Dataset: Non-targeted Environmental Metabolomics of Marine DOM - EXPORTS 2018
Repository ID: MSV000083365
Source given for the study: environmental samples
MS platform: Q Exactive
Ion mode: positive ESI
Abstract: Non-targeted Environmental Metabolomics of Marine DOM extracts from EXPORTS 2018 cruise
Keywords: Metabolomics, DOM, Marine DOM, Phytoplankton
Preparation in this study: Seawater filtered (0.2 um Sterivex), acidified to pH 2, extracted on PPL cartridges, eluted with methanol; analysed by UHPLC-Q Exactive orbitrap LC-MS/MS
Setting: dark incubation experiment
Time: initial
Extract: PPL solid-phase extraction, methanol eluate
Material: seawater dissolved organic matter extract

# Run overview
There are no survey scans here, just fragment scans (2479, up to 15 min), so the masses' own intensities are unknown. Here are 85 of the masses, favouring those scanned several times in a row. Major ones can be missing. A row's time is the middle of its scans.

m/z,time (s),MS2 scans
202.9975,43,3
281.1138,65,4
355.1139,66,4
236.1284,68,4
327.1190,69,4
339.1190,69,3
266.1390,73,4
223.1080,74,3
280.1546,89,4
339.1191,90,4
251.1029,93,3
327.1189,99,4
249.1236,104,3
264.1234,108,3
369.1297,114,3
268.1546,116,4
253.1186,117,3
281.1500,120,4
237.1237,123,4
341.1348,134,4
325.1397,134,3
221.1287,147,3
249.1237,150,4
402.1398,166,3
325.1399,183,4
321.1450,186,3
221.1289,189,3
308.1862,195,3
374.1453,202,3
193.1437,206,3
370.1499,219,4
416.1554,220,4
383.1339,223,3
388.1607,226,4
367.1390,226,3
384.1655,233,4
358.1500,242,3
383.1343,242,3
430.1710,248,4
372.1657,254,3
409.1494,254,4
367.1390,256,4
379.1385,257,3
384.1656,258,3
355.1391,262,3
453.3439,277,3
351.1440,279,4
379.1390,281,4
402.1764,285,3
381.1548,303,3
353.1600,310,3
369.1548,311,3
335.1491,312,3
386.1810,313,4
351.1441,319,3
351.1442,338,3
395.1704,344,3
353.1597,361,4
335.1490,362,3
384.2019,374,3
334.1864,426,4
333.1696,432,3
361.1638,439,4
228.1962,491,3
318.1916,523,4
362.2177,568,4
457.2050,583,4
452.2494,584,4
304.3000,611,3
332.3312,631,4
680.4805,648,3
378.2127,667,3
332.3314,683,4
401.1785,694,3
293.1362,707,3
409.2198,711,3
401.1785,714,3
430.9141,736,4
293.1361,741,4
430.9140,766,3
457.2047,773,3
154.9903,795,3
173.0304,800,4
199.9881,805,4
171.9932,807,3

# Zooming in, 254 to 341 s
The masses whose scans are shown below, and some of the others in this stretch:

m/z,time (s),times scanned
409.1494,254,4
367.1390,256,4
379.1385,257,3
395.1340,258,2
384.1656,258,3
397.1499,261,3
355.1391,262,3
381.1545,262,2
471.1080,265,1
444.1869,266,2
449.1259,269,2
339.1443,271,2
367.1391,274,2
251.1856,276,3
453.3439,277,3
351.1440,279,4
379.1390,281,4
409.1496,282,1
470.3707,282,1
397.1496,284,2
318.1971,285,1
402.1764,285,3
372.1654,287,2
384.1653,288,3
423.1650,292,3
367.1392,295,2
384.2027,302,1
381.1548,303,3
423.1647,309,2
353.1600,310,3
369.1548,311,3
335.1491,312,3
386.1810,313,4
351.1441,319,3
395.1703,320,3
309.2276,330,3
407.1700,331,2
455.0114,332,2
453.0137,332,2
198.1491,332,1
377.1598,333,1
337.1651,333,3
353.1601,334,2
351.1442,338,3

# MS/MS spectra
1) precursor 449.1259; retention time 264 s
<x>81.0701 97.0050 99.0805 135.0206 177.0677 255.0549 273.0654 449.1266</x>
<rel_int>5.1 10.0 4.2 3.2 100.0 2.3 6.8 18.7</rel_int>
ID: Tentatively CCC1(COP(C)(=O)OCC2(CC)COP(C)(=O)OC2)COP(C)(=O)OC1 (C15H31O9P3, [M+H]+). Estimated probability 0.68. Likely class: Organic phosphonic acids and derivatives.
Possible structures for C15H31O9P3 [M+H]+ (probability): CCC1(COP(C)(=O)OCC2(CC)COP(C)(=O)OC2)COP(C)(=O)OC1 (0.68); something else (0.32)
Assigned peaks: 449.1266 C15H32O9P3+ (precursor); 273.0654 C8H19O6P2+; 177.0677 C7H14O3P+; 99.0805 C6H11O+; 97.0050 CH6O3P+; 81.0701 C6H9+

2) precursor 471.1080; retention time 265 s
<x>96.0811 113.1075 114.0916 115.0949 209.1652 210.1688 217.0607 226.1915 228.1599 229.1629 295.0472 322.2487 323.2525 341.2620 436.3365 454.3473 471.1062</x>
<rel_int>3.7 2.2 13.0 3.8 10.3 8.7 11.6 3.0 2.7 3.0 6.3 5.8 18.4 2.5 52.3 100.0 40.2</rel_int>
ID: Comes out with scan 1, and the two masses fit one molecule, C15H31O9P3, as [M+H]+ there and [M+Na]+ here. That would make the ion C15H31NaO9P3+.

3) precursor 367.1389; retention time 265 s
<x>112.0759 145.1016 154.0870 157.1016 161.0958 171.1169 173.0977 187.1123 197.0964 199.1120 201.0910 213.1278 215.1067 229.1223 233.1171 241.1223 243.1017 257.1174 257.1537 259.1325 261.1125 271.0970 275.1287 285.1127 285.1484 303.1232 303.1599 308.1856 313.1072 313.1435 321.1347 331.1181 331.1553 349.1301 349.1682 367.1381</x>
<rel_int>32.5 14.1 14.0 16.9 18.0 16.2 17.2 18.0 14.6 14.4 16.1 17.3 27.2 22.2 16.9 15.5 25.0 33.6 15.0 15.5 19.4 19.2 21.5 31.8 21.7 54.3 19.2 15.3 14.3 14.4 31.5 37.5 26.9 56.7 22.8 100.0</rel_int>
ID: The ion is C18H23O8+. Possibly formed in the source. Estimated probability 0.99.
Assigned peaks: 367.1381 C18H23O8+ (precursor); 331.1181 C18H19O6+ (loss of 2 H2O); 313.1072 C18H17O5+ (loss of 3 H2O); 303.1232 C17H19O5+ (loss of CH2O2 + H2O); 285.1127 C17H17O4+; 275.1287 C16H19O4+ (loss of C2H4O4); 271.0970 C16H15O4+; 261.1125 C15H17O4+; 259.1325 C16H19O3+; 257.1174 C16H17O3+; 243.1017 C15H15O3+; 241.1223 C16H17O2+; 233.1171 C14H17O3+; 229.1223 C15H17O2+; 215.1067 C14H15O2+; 213.1278 C15H17O+; 201.0910 C13H13O2+; 199.1120 C14H15O+; 197.0964 C14H13O+; 187.1123 C13H15O+; 171.1169 C13H15+; 161.0958 C11H13O+; 157.1016 C12H13+; 145.1016 C11H13+

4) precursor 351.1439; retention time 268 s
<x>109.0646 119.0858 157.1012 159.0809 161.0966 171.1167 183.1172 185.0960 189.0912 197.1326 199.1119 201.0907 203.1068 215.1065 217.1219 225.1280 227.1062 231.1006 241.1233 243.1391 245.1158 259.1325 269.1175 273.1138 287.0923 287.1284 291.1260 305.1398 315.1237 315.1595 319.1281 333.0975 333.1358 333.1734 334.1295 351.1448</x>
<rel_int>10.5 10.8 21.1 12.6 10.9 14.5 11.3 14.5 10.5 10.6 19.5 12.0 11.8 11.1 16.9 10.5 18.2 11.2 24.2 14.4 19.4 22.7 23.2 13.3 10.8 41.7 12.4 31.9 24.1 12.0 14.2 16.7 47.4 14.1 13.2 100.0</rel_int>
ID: Ion C18H23O7+, likely [M+H]+ of C18H22O7; structure open. Estimated probability 0.92.
Assigned peaks: 351.1448 C18H23O7+ (precursor); 315.1237 C18H19O5+ (loss of 2 H2O); 287.1284 C17H19O4+ (loss of CH2O2 + H2O); 287.0923 C16H15O5+; 269.1175 C17H17O3+; 259.1325 C16H19O3+ (loss of C2H4O4); 243.1391 C16H19O2+; 241.1233 C16H17O2+; 227.1062 C15H15O2+; 225.1280 C16H17O+; 217.1219 C14H17O2+; 215.1065 C14H15O2+; 203.1068 C13H15O2+; 201.0907 C13H13O2+; 199.1119 C14H15O+; 197.1326 C15H17+; 189.0912 C12H13O2+; 185.0960 C13H13O+; 183.1172 C14H15+; 171.1167 C13H15+; 161.0966 C11H13O+; 159.0809 C11H11O+; 157.1012 C12H13+; 119.0858 C9H11+; 109.0646 C7H9O+

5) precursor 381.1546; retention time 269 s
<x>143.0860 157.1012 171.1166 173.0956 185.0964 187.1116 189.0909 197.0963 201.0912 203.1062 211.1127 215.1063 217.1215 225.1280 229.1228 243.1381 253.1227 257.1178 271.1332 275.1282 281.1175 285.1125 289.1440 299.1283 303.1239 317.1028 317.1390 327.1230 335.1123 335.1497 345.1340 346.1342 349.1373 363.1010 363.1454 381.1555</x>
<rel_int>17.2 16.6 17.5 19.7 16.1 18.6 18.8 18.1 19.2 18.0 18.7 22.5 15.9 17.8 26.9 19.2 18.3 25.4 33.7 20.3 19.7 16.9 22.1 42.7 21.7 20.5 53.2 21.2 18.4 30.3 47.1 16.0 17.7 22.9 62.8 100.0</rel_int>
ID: Ion C19H25O8+, likely [M+H]+ of C19H24O8; structure open. Estimated probability 0.95.
Assigned peaks: 381.1555 C19H25O8+ (precursor); 345.1340 C19H21O6+ (loss of 2 H2O); 335.1497 C18H23O6+ (loss of CH2O2); 335.1123 C17H19O7+ (loss of C2H6O); 327.1230 C19H19O5+ (loss of 3 H2O); 317.1390 C18H21O5+ (loss of CH2O2 + H2O); 317.1028 C17H17O6+; 303.1239 C17H19O5+ (loss of C2H6O3); 299.1283 C18H19O4+; 289.1440 C17H21O4+ (loss of C2H4O4); 285.1125 C17H17O4+; 281.1175 C18H17O3+; 275.1282 C16H19O4+; 271.1332 C17H19O3+; 257.1178 C16H17O3+; 253.1227 C17H17O2+; 243.1381 C16H19O2+; 229.1228 C15H17O2+; 225.1280 C16H17O+; 217.1215 C14H17O2+; 215.1063 C14H15O2+; 211.1127 C15H15O+; 203.1062 C13H15O2+; 201.0912 C13H13O2+; 197.0963 C14H13O+; 189.0909 C12H13O2+; 187.1116 C13H15O+; 185.0964 C13H13O+; 173.0956 C12H13O+; 171.1166 C13H15+; 157.1012 C12H13+; 143.0860 C11H11+

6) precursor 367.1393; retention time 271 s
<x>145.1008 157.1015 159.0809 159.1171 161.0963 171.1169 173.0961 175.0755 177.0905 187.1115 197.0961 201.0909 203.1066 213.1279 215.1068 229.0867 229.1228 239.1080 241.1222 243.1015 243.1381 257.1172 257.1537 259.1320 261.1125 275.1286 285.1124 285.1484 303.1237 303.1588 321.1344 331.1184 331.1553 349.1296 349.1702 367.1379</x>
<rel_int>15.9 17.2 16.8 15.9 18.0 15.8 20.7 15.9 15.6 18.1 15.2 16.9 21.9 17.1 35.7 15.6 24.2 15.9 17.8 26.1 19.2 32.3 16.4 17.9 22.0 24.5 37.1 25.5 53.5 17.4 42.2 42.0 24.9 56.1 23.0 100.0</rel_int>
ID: Ion C18H23O8+, likely [M+H]+ of C18H22O8; structure open. Estimated probability 0.88.
Assigned peaks: 367.1379 C18H23O8+ (precursor); 331.1184 C18H19O6+ (loss of 2 H2O); 321.1344 C17H21O6+ (loss of CH2O2); 303.1237 C17H19O5+ (loss of CH2O2 + H2O); 285.1124 C17H17O4+; 275.1286 C16H19O4+ (loss of C2H4O4); 261.1125 C15H17O4+; 257.1172 C16H17O3+; 243.1381 C16H19O2+; 243.1015 C15H15O3+; 241.1222 C16H17O2+; 229.1228 C15H17O2+; 229.0867 C14H13O3+; 215.1068 C14H15O2+; 213.1279 C15H17O+; 203.1066 C13H15O2+; 201.0909 C13H13O2+; 197.0961 C14H13O+; 187.1115 C13H15O+; 177.0905 C11H13O2+; 175.0755 C11H11O2+; 173.0961 C12H13O+; 171.1169 C13H15+; 161.0963 C11H13O+; 159.1171 C12H15+; 159.0809 C11H11O+; 157.1015 C12H13+; 145.1008 C11H13+

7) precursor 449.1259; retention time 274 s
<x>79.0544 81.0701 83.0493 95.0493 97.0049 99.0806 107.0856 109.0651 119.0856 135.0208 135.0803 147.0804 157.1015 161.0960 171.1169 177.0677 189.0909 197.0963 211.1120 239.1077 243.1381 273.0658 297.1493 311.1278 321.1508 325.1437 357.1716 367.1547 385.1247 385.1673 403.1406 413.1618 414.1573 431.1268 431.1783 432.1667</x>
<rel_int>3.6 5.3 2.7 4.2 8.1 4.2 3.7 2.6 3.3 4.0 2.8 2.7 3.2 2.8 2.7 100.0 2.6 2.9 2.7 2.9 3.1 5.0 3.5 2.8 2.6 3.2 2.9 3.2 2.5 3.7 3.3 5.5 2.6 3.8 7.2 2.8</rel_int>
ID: [M+H]+ of C15H31O9P3, probably CCC1(COP(C)(=O)OCC2(CC)COP(C)(=O)OC2)COP(C)(=O)OC1. Estimated probability 0.72.
Possible structures for C15H31O9P3 [M+H]+ (probability): CCC1(COP(C)(=O)OCC2(CC)COP(C)(=O)OC2)COP(C)(=O)OC1 (0.72); something else (0.28)
Assigned peaks: 273.0658 C8H19O6P2+; 177.0677 C7H14O3P+; 135.0208 C4H8O3P+; 99.0806 C6H11O+; 97.0049 CH6O3P+; 95.0493 C6H7O+; 81.0701 C6H9+

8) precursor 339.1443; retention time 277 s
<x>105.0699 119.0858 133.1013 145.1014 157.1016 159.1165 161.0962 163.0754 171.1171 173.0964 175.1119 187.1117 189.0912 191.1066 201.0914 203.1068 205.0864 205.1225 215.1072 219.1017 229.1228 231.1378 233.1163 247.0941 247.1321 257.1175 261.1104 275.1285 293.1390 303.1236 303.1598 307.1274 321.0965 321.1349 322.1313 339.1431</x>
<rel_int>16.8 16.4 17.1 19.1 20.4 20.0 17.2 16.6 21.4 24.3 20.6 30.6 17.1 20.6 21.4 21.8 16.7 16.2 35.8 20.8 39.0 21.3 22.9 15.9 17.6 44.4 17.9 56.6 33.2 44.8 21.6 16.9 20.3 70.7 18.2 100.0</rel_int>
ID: Ion C17H23O7+, likely [M+H]+ of C17H22O7; structure open. Estimated probability 0.95.
Assigned peaks: 339.1431 C17H23O7+ (precursor); 303.1236 C17H19O5+ (loss of 2 H2O); 293.1390 C16H21O5+ (loss of CH2O2); 275.1285 C16H19O4+ (loss of CH2O2 + H2O); 257.1175 C16H17O3+; 247.1321 C15H19O3+ (loss of C2H4O4); 231.1378 C15H19O2+; 229.1228 C15H17O2+; 219.1017 C13H15O3+; 215.1072 C14H15O2+; 205.1225 C13H17O2+; 205.0864 C12H13O3+; 203.1068 C13H15O2+; 201.0914 C13H13O2+; 191.1066 C12H15O2+; 189.0912 C12H13O2+; 187.1117 C13H15O+; 175.1119 C12H15O+; 173.0964 C12H13O+; 171.1171 C13H15+; 163.0754 C10H11O2+; 161.0962 C11H13O+; 159.1165 C12H15+; 157.1016 C12H13+; 145.1014 C11H13+; 133.1013 C10H13+; 119.0858 C9H11+; 105.0699 C8H9+

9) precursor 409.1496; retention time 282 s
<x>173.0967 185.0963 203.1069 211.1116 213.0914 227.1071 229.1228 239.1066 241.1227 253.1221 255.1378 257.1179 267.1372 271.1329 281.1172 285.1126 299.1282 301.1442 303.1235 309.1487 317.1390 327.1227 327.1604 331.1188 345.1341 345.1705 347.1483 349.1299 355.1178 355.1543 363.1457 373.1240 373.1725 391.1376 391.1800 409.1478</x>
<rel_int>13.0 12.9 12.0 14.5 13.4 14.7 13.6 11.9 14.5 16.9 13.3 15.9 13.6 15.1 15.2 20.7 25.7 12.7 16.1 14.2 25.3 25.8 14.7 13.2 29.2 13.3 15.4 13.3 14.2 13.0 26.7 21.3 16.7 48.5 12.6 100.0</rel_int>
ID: Ion C20H25O9+, likely [M+H]+ of C20H24O9; structure open. Estimated probability 0.91.
Assigned peaks: 409.1478 C20H25O9+ (precursor); 355.1178 C20H19O6+ (loss of 3 H2O); 347.1483 C19H23O6+ (loss of CH2O3); 345.1341 C19H21O6+ (loss of CH2O2 + H2O); 331.1188 C18H19O6+ (loss of C2H6O3); 327.1227 C19H19O5+; 317.1390 C18H21O5+ (loss of C2H4O4); 303.1235 C17H19O5+; 301.1442 C18H21O4+; 299.1282 C18H19O4+; 285.1126 C17H17O4+; 281.1172 C18H17O3+; 271.1329 C17H19O3+; 267.1372 C18H19O2+; 257.1179 C16H17O3+; 255.1378 C17H19O2+; 253.1221 C17H17O2+; 241.1227 C16H17O2+; 239.1066 C16H15O2+; 229.1228 C15H17O2+; 227.1071 C15H15O2+; 213.0914 C14H13O2+; 211.1116 C15H15O+; 203.1069 C13H15O2+; 185.0963 C13H13O+; 173.0967 C12H13O+

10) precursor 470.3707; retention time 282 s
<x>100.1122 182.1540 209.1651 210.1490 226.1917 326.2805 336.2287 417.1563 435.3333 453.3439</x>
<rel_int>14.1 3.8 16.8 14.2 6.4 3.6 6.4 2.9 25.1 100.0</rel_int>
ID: Tentatively O=C1CCCCC(=O)NCCCCCCNC(=O)CCCCC(=O)NCCCCCCN1 (C24H44N4O4, [M+NH4]+). Estimated probability 0.68. Likely class: Lactams.
Possible structures for C24H44N4O4 [M+NH4]+ (probability): O=C1CCCCC(=O)NCCCCCCNC(=O)CCCCC(=O)NCCCCCCN1 (0.68); something else (0.32)
Assigned peaks: 453.3439 C24H45N4O4+ (loss of NH3); 435.3333 C24H43N4O3+ (loss of H2O + NH3); 226.1917 C12H24N3O+; 210.1490 C12H20NO2+; 209.1651 C12H21N2O+; 100.1122 C6H14N+

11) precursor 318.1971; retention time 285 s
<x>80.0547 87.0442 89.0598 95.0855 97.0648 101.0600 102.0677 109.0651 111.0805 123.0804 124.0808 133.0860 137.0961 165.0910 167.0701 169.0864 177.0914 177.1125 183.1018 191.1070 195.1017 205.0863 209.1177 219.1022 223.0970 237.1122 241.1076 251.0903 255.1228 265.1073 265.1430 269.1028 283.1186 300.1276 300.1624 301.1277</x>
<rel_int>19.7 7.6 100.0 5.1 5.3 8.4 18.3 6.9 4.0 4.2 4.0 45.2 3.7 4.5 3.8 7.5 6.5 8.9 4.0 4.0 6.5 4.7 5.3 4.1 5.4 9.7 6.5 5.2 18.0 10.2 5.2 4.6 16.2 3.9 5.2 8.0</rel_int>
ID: By mass alone: 109.0651 C7H9O+, 101.0600 C5H9O2+, 97.0648 C6H9O+, 95.0855 C7H11+, 89.0598 C4H9O2+, 87.0442 C4H7O2+. Commonly read as 89.0598 (polyethylene glycol unit), though other structures fit.

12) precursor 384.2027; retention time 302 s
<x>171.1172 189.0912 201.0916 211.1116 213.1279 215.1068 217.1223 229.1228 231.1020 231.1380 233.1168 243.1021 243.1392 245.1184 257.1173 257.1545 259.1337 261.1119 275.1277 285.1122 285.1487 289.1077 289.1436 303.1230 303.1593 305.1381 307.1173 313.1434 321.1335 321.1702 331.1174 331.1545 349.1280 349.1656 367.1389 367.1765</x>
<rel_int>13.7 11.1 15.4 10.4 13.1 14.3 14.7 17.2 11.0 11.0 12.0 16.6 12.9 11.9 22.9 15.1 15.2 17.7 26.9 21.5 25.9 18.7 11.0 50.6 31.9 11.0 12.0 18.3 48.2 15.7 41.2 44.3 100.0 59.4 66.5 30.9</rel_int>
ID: Mass differences fit NH3 to 367.1765, H2O + NH3 to 349.1656. By mass alone: 171.1172 C13H15+.

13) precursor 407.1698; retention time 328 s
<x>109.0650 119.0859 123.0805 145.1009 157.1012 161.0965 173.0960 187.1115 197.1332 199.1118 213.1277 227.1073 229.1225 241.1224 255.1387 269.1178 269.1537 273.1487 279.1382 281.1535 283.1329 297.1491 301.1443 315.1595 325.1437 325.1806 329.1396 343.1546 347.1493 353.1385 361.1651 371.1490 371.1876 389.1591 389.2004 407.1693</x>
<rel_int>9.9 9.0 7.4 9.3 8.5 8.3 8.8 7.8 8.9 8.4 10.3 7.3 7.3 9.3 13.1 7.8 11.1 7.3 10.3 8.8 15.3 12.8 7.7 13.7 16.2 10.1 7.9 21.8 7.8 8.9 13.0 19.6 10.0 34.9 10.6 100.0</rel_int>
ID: Ion C21H27O8+, likely [M+H]+ of C21H26O8; structure open. Estimated probability 0.84.
Assigned peaks: 407.1693 C21H27O8+ (precursor); 389.1591 C21H25O7+ (loss of H2O); 371.1490 C21H23O6+ (loss of 2 H2O); 361.1651 C20H25O6+ (loss of CH2O2); 353.1385 C21H21O5+ (loss of 3 H2O); 347.1493 C19H23O6+ (loss of C2H4O2); 343.1546 C20H23O5+ (loss of CH2O2 + H2O); 329.1396 C19H21O5+ (loss of C2H6O3); 325.1437 C20H21O4+; 315.1595 C19H23O4+ (loss of C2H4O4); 301.1443 C18H21O4+; 297.1491 C19H21O3+; 283.1329 C18H19O3+; 281.1535 C19H21O2+; 279.1382 C19H19O2+; 273.1487 C17H21O3+; 269.1537 C18H21O2+; 269.1178 C17H17O3+; 255.1387 C17H19O2+; 241.1224 C16H17O2+; 229.1225 C15H17O2+; 227.1073 C15H15O2+; 213.1277 C15H17O+; 199.1118 C14H15O+; 197.1332 C15H17+; 187.1115 C13H15O+; 173.0960 C12H13O+; 161.0965 C11H13O+; 157.1012 C12H13+; 145.1009 C11H13+; 119.0859 C9H11+; 109.0650 C7H9O+

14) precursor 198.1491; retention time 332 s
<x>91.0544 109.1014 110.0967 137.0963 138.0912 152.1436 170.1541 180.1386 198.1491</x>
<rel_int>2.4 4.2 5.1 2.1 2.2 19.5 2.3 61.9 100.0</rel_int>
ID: The ion is C11H20NO2+. Estimated probability 1.00.
Assigned peaks: 198.1491 C11H20NO2+ (precursor); 180.1386 C11H18NO+ (loss of H2O); 152.1436 C10H18N+ (loss of CH2O2); 110.0967 C7H12N+ (loss of C4H8O2); 109.1014 C8H13+ (loss of C3H7NO2)

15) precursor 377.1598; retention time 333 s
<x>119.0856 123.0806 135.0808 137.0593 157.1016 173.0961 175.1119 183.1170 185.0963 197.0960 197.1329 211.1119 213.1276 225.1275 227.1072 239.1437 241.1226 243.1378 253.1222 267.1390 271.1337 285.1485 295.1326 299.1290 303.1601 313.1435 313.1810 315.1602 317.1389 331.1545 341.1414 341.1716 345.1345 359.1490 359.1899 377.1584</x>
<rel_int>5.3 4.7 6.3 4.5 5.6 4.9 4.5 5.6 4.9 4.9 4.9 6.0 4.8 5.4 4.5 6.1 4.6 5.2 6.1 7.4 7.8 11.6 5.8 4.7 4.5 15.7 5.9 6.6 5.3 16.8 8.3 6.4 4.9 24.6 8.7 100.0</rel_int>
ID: The ion is C20H25O7+. Estimated probability 1.00.
Assigned peaks: 377.1584 C20H25O7+ (precursor); 359.1490 C20H23O6+ (loss of H2O); 345.1345 C19H21O6+ (loss of CH4O); 331.1545 C19H23O5+ (loss of CH2O2); 317.1389 C18H21O5+ (loss of C2H4O2); 315.1602 C19H23O4+ (loss of CH2O3); 313.1435 C19H21O4+ (loss of CH2O2 + H2O); 303.1601 C18H23O4+ (loss of C2H2O3); 299.1290 C18H19O4+ (loss of C2H6O3); 295.1326 C19H19O3+; 285.1485 C18H21O3+ (loss of C2H4O4); 271.1337 C17H19O3+; 267.1390 C18H19O2+; 253.1222 C17H17O2+; 243.1378 C16H19O2+; 241.1226 C16H17O2+; 239.1437 C17H19O+; 227.1072 C15H15O2+; 225.1275 C16H17O+; 213.1276 C15H17O+; 211.1119 C15H15O+; 197.1329 C15H17+; 197.0960 C14H13O+; 185.0963 C13H13O+; 183.1170 C14H15+; 175.1119 C12H15O+; 173.0961 C12H13O+; 157.1016 C12H13+; 137.0593 C8H9O2+; 135.0808 C9H11O+; 119.0856 C9H11+

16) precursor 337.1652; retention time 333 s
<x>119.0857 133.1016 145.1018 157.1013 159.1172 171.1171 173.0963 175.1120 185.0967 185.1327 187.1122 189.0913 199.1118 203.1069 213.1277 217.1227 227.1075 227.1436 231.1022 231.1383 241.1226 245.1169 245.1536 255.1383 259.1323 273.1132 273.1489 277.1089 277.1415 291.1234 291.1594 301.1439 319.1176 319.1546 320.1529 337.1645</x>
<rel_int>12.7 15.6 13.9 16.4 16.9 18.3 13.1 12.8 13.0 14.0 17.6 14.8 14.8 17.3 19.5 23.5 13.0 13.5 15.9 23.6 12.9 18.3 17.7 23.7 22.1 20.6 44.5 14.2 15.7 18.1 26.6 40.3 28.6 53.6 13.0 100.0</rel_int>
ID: The ion is C18H25O6+. Estimated probability 1.00.
Assigned peaks: 337.1645 C18H25O6+ (precursor); 319.1546 C18H23O5+ (loss of H2O); 301.1439 C18H21O4+ (loss of 2 H2O); 291.1594 C17H23O4+ (loss of CH2O2); 291.1234 C16H19O5+ (loss of C2H6O); 273.1489 C17H21O3+ (loss of CH2O2 + H2O); 273.1132 C16H17O4+; 259.1323 C16H19O3+ (loss of C2H6O3); 255.1383 C17H19O2+; 245.1536 C16H21O2+ (loss of C2H4O4); 245.1169 C15H17O3+ (loss of C3H8O3); 241.1226 C16H17O2+; 231.1383 C15H19O2+; 231.1022 C14H15O3+; 227.1436 C16H19O+; 227.1075 C15H15O2+; 217.1227 C14H17O2+; 213.1277 C15H17O+; 203.1069 C13H15O2+; 199.1118 C14H15O+; 189.0913 C12H13O2+; 187.1122 C13H15O+; 185.1327 C14H17+; 185.0967 C13H13O+; 175.1120 C12H15O+; 173.0963 C12H13O+; 171.1171 C13H15+; 159.1172 C12H15+; 157.1013 C12H13+; 145.1018 C11H13+; 133.1016 C10H13+; 119.0857 C9H11+

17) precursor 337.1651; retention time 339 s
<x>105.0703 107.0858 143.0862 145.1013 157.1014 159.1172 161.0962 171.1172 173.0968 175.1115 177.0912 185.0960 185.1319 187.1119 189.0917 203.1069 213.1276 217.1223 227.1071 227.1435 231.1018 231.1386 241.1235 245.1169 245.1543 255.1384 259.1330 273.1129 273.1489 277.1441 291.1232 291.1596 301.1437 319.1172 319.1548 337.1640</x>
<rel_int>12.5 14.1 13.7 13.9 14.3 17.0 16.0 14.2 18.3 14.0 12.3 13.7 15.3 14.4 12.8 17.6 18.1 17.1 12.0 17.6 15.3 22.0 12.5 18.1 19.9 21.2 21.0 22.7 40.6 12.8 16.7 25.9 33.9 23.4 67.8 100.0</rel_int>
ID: Ion C18H25O6+, likely [M+H]+ of C18H24O6; structure open. Estimated probability 0.96.
Assigned peaks: 337.1640 C18H25O6+ (precursor); 319.1548 C18H23O5+ (loss of H2O); 301.1437 C18H21O4+ (loss of 2 H2O); 291.1596 C17H23O4+ (loss of CH2O2); 291.1232 C16H19O5+ (loss of C2H6O); 277.1441 C16H21O4+ (loss of C2H4O2); 273.1489 C17H21O3+ (loss of CH2O2 + H2O); 273.1129 C16H17O4+; 259.1330 C16H19O3+ (loss of C2H6O3); 255.1384 C17H19O2+; 245.1543 C16H21O2+ (loss of C2H4O4); 245.1169 C15H17O3+ (loss of C3H8O3); 241.1235 C16H17O2+; 231.1386 C15H19O2+; 231.1018 C14H15O3+; 227.1435 C16H19O+; 227.1071 C15H15O2+; 217.1223 C14H17O2+; 213.1276 C15H17O+; 203.1069 C13H15O2+; 189.0917 C12H13O2+; 187.1119 C13H15O+; 185.1319 C14H17+; 185.0960 C13H13O+; 177.0912 C11H13O2+; 175.1115 C12H15O+; 173.0968 C12H13O+; 171.1172 C13H15+; 161.0962 C11H13O+; 159.1172 C12H15+; 157.1014 C12H13+; 145.1013 C11H13+; 143.0862 C11H11+; 107.0858 C8H11+; 105.0703 C8H9+

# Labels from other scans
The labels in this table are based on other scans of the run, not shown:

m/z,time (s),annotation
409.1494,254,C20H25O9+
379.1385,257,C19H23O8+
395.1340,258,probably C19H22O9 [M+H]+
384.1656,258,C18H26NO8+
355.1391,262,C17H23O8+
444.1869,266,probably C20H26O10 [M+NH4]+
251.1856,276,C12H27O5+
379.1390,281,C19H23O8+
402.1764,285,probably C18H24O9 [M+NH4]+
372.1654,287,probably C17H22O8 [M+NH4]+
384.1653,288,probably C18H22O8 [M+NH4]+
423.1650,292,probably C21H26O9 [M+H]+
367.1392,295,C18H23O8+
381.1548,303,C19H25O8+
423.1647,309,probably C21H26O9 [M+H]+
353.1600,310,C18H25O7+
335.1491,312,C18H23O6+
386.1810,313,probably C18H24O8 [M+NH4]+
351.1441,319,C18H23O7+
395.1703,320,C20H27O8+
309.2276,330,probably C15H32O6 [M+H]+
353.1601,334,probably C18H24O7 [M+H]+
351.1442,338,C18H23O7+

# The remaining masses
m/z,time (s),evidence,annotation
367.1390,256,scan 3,C18H23O8+
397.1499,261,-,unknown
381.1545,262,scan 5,probably C19H24O8 [M+H]+
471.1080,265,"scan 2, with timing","probably [M+Na]+ of the molecule that gives 449.1259 (C15H31O9P3), usually a lab contaminant"
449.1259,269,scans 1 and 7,"likely CCC1(COP(C)(=O)OCC2(CC)COP(C)(=O)OC2)COP(C)(=O)OC1, C15H31O9P3 [M+H]+, usually a lab contaminant"
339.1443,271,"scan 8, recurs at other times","probably C17H22O7 [M+H]+ (perhaps background, or a peak's tail)"
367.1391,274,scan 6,probably C18H22O8 [M+H]+
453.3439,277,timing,"probably [M+H]+ of the molecule that gives 470.3707 (tentatively O=C1CCCCC(=O)NCCCCCCNC(=O)CCCCC(=O)NCCCCCCN1), usually a lab contaminant"
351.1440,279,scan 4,probably C18H22O7 [M+H]+
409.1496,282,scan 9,probably C20H24O9 [M+H]+
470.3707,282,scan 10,"tentatively O=C1CCCCC(=O)NCCCCCCNC(=O)CCCCC(=O)NCCCCCCN1, C24H44N4O4 [M+NH4]+, usually a lab contaminant"
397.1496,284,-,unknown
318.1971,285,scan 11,unknown
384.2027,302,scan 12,unknown
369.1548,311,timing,probably [M+H]+ of the molecule that gives 386.1810 (C18H24O8)
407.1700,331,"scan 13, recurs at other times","probably C21H26O8 [M+H]+ (perhaps background, or a peak's tail)"
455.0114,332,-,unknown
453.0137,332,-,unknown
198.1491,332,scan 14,C11H20NO2+
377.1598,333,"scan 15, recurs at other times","C20H25O7+ (perhaps background, or a peak's tail)"
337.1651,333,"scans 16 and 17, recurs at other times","probably C18H24O6 [M+H]+ (perhaps background, or a peak's tail)"

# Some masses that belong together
- At 269 s, 2 masses probably come from one molecule, likely CCC1(COP(C)(=O)OCC2(CC)COP(C)(=O)OC2)COP(C)(=O)OC1 (C15H31O9P3), usually a lab contaminant: 449.1259 [M+H]+ and 471.1080 [M+Na]+.
- At 282 s, 2 masses probably come from one molecule, tentatively O=C1CCCCC(=O)NCCCCCCNC(=O)CCCCC(=O)NCCCCCCN1 (C24H44N4O4), usually a lab contaminant: 470.3707 [M+NH4]+ and 453.3439 [M+H]+.
- At 313 s, 2 masses probably come from one molecule, C18H24O8: 386.1810 [M+NH4]+ and 369.1548 [M+H]+.